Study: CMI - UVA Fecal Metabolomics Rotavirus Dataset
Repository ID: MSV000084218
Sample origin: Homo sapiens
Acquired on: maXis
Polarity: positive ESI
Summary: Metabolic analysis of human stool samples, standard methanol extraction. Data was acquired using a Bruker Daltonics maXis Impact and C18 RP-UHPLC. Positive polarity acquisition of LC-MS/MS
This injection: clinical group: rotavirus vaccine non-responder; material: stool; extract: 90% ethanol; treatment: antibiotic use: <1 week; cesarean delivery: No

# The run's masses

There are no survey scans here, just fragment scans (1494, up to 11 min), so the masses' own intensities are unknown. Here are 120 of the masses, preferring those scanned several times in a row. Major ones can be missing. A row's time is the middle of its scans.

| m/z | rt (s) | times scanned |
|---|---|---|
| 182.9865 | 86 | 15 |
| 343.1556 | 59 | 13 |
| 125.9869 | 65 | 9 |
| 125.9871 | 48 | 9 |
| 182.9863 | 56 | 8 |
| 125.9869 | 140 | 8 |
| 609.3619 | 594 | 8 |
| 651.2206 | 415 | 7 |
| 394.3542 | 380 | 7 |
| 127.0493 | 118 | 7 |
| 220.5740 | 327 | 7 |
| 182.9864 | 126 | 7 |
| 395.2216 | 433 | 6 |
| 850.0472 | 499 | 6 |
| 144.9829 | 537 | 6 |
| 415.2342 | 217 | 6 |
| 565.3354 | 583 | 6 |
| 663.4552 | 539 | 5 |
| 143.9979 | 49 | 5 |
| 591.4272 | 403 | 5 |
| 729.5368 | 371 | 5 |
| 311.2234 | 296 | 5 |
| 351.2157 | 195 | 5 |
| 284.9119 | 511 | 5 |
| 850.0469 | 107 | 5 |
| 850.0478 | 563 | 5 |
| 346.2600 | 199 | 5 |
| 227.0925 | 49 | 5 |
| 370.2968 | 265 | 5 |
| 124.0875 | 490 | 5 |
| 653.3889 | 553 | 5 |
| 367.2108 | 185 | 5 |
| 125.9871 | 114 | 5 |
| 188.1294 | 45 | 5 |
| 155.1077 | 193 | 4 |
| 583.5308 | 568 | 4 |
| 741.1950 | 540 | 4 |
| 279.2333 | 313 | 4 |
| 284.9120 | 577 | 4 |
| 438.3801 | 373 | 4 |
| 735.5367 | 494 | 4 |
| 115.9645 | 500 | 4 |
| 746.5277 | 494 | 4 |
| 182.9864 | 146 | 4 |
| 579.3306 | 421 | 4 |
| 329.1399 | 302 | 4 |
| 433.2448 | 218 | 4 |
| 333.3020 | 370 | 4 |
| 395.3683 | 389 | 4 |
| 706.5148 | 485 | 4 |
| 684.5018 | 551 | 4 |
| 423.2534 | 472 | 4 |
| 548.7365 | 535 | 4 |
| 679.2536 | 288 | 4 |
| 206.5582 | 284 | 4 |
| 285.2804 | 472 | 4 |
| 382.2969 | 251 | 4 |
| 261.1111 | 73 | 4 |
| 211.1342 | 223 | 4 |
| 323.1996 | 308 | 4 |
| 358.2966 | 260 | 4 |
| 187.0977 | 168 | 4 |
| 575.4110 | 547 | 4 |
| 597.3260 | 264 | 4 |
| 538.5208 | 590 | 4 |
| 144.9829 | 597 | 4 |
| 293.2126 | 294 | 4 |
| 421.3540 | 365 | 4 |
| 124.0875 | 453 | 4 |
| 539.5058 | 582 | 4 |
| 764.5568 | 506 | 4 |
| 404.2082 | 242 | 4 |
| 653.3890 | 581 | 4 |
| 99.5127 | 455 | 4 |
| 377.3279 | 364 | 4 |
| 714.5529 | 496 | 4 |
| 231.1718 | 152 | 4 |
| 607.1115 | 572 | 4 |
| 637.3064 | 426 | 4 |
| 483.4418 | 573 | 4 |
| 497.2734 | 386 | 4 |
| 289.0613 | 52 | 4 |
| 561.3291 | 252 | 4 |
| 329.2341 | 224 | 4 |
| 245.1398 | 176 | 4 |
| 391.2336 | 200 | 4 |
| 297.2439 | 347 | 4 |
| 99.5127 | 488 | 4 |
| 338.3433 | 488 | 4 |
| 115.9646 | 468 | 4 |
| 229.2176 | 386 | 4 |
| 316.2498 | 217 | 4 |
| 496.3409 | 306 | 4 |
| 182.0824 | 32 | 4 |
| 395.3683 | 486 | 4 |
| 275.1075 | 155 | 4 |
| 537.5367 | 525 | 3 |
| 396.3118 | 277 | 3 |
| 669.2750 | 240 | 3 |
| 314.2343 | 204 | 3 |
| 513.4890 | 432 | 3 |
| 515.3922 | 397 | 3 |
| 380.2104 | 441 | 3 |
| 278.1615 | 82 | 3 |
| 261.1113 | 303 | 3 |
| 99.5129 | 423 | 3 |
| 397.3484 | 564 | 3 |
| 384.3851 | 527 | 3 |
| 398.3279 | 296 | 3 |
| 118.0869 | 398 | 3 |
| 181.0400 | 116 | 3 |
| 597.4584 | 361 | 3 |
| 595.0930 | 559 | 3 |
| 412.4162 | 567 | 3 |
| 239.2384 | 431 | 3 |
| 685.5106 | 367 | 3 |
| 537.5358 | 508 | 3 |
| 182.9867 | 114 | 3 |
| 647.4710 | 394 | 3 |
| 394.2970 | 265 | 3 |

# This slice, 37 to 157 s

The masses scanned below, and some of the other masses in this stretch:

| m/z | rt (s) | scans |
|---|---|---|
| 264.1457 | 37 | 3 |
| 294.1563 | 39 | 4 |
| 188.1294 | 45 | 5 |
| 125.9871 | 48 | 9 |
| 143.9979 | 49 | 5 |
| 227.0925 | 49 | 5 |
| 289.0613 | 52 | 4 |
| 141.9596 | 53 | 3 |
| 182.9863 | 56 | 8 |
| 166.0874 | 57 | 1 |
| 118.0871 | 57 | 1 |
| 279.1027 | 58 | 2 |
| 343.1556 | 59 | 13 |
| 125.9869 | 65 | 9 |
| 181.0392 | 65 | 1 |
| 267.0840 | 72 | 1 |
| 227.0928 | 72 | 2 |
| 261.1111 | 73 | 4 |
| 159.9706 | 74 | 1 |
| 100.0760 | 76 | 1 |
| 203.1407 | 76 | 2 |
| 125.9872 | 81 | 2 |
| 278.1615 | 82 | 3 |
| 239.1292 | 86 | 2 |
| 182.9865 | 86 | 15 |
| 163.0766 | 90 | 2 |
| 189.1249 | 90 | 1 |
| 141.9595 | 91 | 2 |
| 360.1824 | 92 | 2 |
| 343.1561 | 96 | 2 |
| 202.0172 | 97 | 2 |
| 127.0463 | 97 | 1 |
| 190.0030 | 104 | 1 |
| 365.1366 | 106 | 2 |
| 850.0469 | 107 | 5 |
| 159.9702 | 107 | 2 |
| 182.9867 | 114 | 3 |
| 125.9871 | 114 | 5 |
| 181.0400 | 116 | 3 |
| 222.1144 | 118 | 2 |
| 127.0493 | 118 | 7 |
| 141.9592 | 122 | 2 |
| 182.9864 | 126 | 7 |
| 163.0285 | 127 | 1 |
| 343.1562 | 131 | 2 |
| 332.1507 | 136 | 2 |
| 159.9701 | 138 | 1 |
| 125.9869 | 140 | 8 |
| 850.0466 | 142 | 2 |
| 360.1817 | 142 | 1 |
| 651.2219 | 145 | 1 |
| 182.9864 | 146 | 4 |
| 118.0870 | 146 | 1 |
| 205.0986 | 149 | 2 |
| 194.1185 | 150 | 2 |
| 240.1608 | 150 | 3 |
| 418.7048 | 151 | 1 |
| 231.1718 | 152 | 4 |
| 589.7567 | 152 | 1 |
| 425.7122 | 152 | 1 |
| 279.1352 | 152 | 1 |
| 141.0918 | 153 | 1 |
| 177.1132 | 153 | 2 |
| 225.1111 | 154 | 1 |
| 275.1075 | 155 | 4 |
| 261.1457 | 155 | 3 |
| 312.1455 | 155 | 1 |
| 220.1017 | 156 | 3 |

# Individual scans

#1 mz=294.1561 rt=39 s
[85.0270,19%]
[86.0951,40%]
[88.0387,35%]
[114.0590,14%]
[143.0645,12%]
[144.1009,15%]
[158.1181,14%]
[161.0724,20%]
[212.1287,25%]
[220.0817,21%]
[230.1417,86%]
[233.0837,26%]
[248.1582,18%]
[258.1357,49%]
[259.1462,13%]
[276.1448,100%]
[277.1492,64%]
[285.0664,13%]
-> Precursor loses H2O to 276.1448, 2 H2O to 258.1357. Ion C12H24NO7+, likely [M+H]+ of C12H23NO7; structure open.

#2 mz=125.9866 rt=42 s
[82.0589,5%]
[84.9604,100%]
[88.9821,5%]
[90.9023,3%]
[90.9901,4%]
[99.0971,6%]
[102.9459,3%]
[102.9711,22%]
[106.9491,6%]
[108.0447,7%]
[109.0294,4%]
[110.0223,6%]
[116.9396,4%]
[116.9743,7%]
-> Reads as calcium adduct ion (CaC3H4NO2+).

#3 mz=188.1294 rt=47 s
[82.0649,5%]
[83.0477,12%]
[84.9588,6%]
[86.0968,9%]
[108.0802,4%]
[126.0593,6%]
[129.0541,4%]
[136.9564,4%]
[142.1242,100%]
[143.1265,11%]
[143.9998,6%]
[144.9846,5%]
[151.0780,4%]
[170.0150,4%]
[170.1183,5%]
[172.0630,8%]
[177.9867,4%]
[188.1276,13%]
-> Precursor loses CH2O2 to 142.1242. Ion C9H18NO3+, likely [M+H]+ of C9H17NO3; structure open. Class: Carboxylic acids and derivatives.

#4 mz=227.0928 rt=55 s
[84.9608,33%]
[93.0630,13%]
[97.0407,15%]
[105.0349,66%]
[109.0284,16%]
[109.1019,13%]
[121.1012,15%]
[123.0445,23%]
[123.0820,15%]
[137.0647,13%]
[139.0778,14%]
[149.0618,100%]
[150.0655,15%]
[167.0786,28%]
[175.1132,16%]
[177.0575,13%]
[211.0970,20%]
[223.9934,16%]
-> Fragments: 123.0445 C7H7O2+, 109.0284 C6H5O2+, 105.0349 C7H5O+. Best ion formula, uncertain: C11H15O5+. Some main peaks are unassigned, so the spectrum may be mixed.

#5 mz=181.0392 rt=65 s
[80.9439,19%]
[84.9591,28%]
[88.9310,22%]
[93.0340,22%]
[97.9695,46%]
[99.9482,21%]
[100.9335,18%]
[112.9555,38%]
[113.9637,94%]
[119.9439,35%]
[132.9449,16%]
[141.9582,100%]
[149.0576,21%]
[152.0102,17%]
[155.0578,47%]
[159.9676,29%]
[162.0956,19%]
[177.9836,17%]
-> Likely inorganic or metal-containing ion.

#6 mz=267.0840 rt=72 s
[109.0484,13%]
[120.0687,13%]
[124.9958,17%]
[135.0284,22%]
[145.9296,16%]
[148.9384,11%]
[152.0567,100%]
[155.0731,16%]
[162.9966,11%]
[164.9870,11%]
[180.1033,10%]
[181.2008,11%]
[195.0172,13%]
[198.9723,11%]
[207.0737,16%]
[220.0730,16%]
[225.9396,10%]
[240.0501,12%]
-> Best ion formula, uncertain: C11H16NaO6+. This ion alone may not settle the call. Some main peaks are unassigned, so the spectrum may be mixed.

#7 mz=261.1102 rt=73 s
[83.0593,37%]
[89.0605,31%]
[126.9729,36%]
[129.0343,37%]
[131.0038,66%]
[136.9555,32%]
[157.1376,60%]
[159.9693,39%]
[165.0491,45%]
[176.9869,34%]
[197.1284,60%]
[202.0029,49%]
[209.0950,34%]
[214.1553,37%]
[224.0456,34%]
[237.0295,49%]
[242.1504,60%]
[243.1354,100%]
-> By mass alone: 89.0605 C4H9O2+.

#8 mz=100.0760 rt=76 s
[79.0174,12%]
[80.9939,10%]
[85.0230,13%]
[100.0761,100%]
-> Best ion formula, uncertain: C5H10NO+.

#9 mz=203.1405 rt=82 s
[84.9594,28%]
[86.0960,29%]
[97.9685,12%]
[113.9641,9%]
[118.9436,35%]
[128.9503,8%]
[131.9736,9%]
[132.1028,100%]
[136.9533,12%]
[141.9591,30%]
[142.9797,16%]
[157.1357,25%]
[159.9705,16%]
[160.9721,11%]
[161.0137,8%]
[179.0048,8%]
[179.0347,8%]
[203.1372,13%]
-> Precursor loses CH2O2 to 157.1357. Peaks explained: 132.1028 C6H14NO2+, 86.0960 C5H12N+. Ion C9H19N2O3+, likely [M+H]+ of C9H18N2O3; structure open.

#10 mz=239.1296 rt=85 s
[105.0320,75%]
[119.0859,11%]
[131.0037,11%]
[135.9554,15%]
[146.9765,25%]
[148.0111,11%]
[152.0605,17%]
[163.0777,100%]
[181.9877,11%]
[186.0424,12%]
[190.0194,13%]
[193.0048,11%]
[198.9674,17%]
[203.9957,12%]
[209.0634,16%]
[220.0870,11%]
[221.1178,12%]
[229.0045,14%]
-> Precursor loses H2O to 221.1178. Best ion formula, uncertain: C13H19O4+. Some main peaks are unassigned, so the spectrum may be mixed.

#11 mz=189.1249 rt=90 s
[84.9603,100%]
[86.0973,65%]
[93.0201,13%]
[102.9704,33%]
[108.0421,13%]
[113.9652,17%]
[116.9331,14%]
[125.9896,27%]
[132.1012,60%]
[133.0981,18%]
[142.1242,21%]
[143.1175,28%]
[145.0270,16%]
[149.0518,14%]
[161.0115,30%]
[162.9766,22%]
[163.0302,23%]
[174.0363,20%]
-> Best ion formula, uncertain: C8H17N2O3+. Some main peaks are unassigned, so the spectrum may be mixed.

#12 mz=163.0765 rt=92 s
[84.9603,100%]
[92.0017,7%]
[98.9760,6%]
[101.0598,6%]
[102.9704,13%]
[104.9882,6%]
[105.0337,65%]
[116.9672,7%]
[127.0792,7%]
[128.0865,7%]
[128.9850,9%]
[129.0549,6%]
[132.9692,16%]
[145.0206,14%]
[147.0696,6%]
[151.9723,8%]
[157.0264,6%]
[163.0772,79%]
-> Best ion formula, uncertain: C10H11O2+.

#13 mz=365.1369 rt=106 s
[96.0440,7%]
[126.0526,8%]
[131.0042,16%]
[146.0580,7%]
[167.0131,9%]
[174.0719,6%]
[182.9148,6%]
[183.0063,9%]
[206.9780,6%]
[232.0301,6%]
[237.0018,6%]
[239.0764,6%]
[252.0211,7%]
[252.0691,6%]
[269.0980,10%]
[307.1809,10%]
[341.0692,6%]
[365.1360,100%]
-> Best ion formula, uncertain: C20H22NaO5+. A better scan would help confirm this.

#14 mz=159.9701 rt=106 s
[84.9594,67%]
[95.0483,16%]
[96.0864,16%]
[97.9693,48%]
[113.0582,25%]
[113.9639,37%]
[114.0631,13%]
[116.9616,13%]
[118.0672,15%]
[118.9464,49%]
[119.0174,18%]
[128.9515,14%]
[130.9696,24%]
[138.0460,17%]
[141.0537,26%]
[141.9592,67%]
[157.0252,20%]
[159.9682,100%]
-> Precursor loses H2O to 141.9592, CH2O2 to 113.9639.

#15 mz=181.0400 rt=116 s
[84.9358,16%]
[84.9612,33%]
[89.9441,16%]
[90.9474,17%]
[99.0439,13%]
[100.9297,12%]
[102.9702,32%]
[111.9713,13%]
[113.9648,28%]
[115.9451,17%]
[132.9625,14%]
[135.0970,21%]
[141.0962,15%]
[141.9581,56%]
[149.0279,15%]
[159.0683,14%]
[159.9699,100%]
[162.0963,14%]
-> Likely inorganic or metal-containing ion.

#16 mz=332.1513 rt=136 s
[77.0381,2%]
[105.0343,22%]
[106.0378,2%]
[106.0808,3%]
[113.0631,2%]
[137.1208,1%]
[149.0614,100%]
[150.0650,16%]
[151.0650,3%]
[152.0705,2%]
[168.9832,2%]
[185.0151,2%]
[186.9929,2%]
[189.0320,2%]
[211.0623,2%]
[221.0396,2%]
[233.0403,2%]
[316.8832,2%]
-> Best ion formula, uncertain: C18H22NO5+. A better scan would help confirm this.

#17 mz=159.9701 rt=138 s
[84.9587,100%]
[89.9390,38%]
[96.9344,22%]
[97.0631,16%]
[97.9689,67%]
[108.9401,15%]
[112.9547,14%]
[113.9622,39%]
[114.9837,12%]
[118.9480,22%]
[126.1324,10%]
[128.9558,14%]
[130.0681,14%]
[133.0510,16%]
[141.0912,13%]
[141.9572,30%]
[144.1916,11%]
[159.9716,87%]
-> Likely inorganic or metal-containing ion.

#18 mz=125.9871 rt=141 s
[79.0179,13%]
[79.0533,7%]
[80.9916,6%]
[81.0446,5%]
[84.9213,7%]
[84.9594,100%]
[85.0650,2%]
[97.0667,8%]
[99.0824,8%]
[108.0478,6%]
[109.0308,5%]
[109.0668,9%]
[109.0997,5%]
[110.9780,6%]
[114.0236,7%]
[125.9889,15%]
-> Likely inorganic or metal-containing ion. A better scan would help confirm this.

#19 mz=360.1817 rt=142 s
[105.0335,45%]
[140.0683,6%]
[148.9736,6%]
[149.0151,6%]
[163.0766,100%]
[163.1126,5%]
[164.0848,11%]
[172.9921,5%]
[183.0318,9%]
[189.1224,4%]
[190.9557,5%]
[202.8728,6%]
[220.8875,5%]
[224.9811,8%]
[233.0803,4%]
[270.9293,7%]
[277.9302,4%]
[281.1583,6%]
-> Composition C20H26NO5+; not identified further. A better scan would help confirm this.

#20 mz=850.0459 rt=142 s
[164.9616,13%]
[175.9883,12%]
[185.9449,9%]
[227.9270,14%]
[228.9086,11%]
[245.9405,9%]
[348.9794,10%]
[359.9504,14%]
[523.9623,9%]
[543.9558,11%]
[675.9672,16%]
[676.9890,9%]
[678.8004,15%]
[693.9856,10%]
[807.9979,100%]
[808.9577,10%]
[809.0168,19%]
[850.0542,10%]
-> Precursor loses C3H6 to 807.9979.

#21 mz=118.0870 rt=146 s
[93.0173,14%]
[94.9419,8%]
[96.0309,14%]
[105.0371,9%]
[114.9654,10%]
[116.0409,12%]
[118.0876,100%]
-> Best ion formula, uncertain: C5H12NO2+.

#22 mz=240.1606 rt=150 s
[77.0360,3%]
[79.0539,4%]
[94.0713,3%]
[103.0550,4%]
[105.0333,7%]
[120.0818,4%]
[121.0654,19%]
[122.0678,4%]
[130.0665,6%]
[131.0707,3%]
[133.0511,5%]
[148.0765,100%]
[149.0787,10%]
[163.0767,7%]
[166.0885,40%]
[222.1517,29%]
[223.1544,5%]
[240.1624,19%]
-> Composition C13H22NO3+; not identified further. A better scan would help confirm this. Some main peaks are unassigned, so the spectrum may be mixed.

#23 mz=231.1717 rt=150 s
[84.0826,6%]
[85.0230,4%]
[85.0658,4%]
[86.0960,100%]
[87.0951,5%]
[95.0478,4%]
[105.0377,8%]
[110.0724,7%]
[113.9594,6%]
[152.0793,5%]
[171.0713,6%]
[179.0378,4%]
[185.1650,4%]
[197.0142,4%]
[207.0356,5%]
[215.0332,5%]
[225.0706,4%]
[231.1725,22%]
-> Ion C11H23N2O3+, likely [M+H]+ of C11H22N2O3; structure open.

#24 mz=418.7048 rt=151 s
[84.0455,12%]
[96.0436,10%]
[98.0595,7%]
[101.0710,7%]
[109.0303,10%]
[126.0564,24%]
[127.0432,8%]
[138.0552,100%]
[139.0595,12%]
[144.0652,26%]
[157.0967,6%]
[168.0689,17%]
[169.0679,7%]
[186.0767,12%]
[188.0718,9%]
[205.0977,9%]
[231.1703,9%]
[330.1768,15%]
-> By mass alone: 126.0564 C6H8NO2+, 101.0710 C4H9N2O+, 84.0455 C4H6NO+.

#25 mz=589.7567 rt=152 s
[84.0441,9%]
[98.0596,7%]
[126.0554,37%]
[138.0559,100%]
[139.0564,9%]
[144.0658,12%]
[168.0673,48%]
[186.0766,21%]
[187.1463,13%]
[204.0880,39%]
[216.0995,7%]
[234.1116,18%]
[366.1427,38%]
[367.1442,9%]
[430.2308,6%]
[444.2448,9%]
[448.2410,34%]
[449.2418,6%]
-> By mass alone: 144.0658 C6H10NO3+, 138.0559 C7H8NO2+, 84.0441 C4H6NO+.

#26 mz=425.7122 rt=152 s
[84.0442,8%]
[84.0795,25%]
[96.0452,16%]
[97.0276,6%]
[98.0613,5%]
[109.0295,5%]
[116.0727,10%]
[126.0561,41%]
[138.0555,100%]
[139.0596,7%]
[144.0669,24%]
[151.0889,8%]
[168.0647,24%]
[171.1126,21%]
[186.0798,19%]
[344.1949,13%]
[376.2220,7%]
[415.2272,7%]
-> By mass alone: 144.0669 C6H10NO3+, 126.0561 C6H8NO2+, 98.0613 C5H8NO+, 96.0452 C5H6NO+, 84.0442 C4H6NO+.

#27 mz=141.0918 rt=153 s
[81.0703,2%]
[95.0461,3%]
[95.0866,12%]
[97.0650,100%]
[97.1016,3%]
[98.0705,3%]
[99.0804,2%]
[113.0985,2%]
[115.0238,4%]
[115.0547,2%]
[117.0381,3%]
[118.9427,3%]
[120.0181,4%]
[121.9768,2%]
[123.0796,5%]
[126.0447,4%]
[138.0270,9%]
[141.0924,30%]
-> Precursor loses CH2O2 to 95.0866. Composition C8H13O2+; not identified further. A better scan would help confirm this.

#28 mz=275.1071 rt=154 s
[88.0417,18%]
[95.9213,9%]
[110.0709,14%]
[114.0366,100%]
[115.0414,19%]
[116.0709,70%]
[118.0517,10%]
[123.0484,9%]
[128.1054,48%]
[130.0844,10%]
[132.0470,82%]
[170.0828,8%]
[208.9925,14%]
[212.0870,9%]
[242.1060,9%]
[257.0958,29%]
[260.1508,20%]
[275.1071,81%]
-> Precursor loses H2O to 257.0958. Composition C11H19N2O4S+; not identified further. A better scan would help confirm this.

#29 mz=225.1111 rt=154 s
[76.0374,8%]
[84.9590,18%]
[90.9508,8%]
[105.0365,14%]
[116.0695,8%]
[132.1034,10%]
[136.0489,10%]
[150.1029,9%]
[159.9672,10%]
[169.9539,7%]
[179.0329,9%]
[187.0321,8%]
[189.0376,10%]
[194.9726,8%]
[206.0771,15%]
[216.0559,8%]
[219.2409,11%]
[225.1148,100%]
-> By mass alone: 150.1029 C8H12N3+, 132.1034 C6H14NO2+.

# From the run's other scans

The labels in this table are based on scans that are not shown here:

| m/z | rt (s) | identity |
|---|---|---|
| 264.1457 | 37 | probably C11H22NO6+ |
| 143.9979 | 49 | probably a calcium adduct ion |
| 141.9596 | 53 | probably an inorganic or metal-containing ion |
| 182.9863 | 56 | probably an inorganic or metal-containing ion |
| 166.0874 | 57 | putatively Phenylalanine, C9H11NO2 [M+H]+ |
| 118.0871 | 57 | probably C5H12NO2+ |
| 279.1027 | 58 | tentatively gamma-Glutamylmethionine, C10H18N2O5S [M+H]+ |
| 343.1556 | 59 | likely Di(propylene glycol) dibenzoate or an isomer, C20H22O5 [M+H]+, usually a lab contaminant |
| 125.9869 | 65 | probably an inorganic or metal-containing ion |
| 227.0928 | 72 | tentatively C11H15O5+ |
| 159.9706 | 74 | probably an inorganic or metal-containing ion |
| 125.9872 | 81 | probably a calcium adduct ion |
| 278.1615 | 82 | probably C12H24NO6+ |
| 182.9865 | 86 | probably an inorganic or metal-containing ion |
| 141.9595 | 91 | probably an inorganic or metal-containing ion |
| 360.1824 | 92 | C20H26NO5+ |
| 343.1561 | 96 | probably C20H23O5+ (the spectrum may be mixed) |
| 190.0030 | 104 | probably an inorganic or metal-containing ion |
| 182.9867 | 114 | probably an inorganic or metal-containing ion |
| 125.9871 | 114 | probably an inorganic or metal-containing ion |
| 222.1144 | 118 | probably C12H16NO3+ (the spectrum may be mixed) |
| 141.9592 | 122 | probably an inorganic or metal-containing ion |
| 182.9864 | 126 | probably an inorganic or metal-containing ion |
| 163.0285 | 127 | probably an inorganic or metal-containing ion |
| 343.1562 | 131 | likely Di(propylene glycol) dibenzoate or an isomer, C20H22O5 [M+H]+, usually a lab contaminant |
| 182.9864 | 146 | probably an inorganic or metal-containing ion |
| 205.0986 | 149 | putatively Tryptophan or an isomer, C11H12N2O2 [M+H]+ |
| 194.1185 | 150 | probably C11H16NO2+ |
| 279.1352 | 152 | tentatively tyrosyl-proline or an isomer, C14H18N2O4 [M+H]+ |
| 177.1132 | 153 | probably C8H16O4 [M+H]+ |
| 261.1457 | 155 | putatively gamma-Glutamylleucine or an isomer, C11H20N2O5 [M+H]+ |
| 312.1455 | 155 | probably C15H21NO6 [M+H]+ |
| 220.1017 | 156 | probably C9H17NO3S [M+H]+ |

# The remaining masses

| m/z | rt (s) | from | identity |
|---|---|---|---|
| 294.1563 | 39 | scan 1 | probably C12H23NO7 [M+H]+ |
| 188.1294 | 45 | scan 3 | probably C9H17NO3 [M+H]+ |
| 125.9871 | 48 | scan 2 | probably a calcium adduct ion |
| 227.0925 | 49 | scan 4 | tentatively C11H15O5+ (the spectrum may be mixed) |
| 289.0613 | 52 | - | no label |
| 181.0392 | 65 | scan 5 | probably an inorganic or metal-containing ion |
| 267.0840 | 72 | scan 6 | tentatively C11H16NaO6+ (the spectrum may be mixed) |
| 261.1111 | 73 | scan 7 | no label |
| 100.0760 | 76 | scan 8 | tentatively C5H10NO+ |
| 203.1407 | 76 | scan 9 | probably C9H18N2O3 [M+H]+ |
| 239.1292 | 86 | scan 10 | tentatively C13H19O4+ (the spectrum may be mixed) |
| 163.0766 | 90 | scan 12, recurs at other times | tentatively C10H11O2+ (perhaps background, or a peak's tail) |
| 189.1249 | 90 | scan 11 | tentatively C8H17N2O3+ (the spectrum may be mixed) |
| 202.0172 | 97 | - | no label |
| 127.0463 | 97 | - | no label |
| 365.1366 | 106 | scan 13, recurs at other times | tentatively C20H22NaO5+ (perhaps background, or a peak's tail) |
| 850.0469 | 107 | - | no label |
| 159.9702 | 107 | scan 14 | no label |
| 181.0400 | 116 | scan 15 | probably an inorganic or metal-containing ion |
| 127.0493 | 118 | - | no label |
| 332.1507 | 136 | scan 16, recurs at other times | tentatively C18H22NO5+ (perhaps background, or a peak's tail) |
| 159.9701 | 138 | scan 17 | probably an inorganic or metal-containing ion |
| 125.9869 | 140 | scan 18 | probably an inorganic or metal-containing ion |
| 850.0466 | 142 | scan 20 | no label |
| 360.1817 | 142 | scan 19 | probably C20H26NO5+ |
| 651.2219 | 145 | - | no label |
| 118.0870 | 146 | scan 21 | tentatively C5H12NO2+ |
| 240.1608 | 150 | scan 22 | probably C13H22NO3+ (the spectrum may be mixed) |
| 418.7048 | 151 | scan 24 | no label |
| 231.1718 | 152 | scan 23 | probably C11H22N2O3 [M+H]+ |
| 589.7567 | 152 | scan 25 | no label |
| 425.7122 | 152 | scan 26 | no label |
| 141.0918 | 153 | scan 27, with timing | probably [M+H-2H2O]+ of the molecule that gives 177.1132 (C8H16O4) |
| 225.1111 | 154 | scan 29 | no label |
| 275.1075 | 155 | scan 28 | probably C11H19N2O4S+ |

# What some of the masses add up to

- At 153 s, 2 masses probably come from one molecule, C8H16O4: 177.1132 [M+H]+ and 141.0918 [M+H-2H2O]+.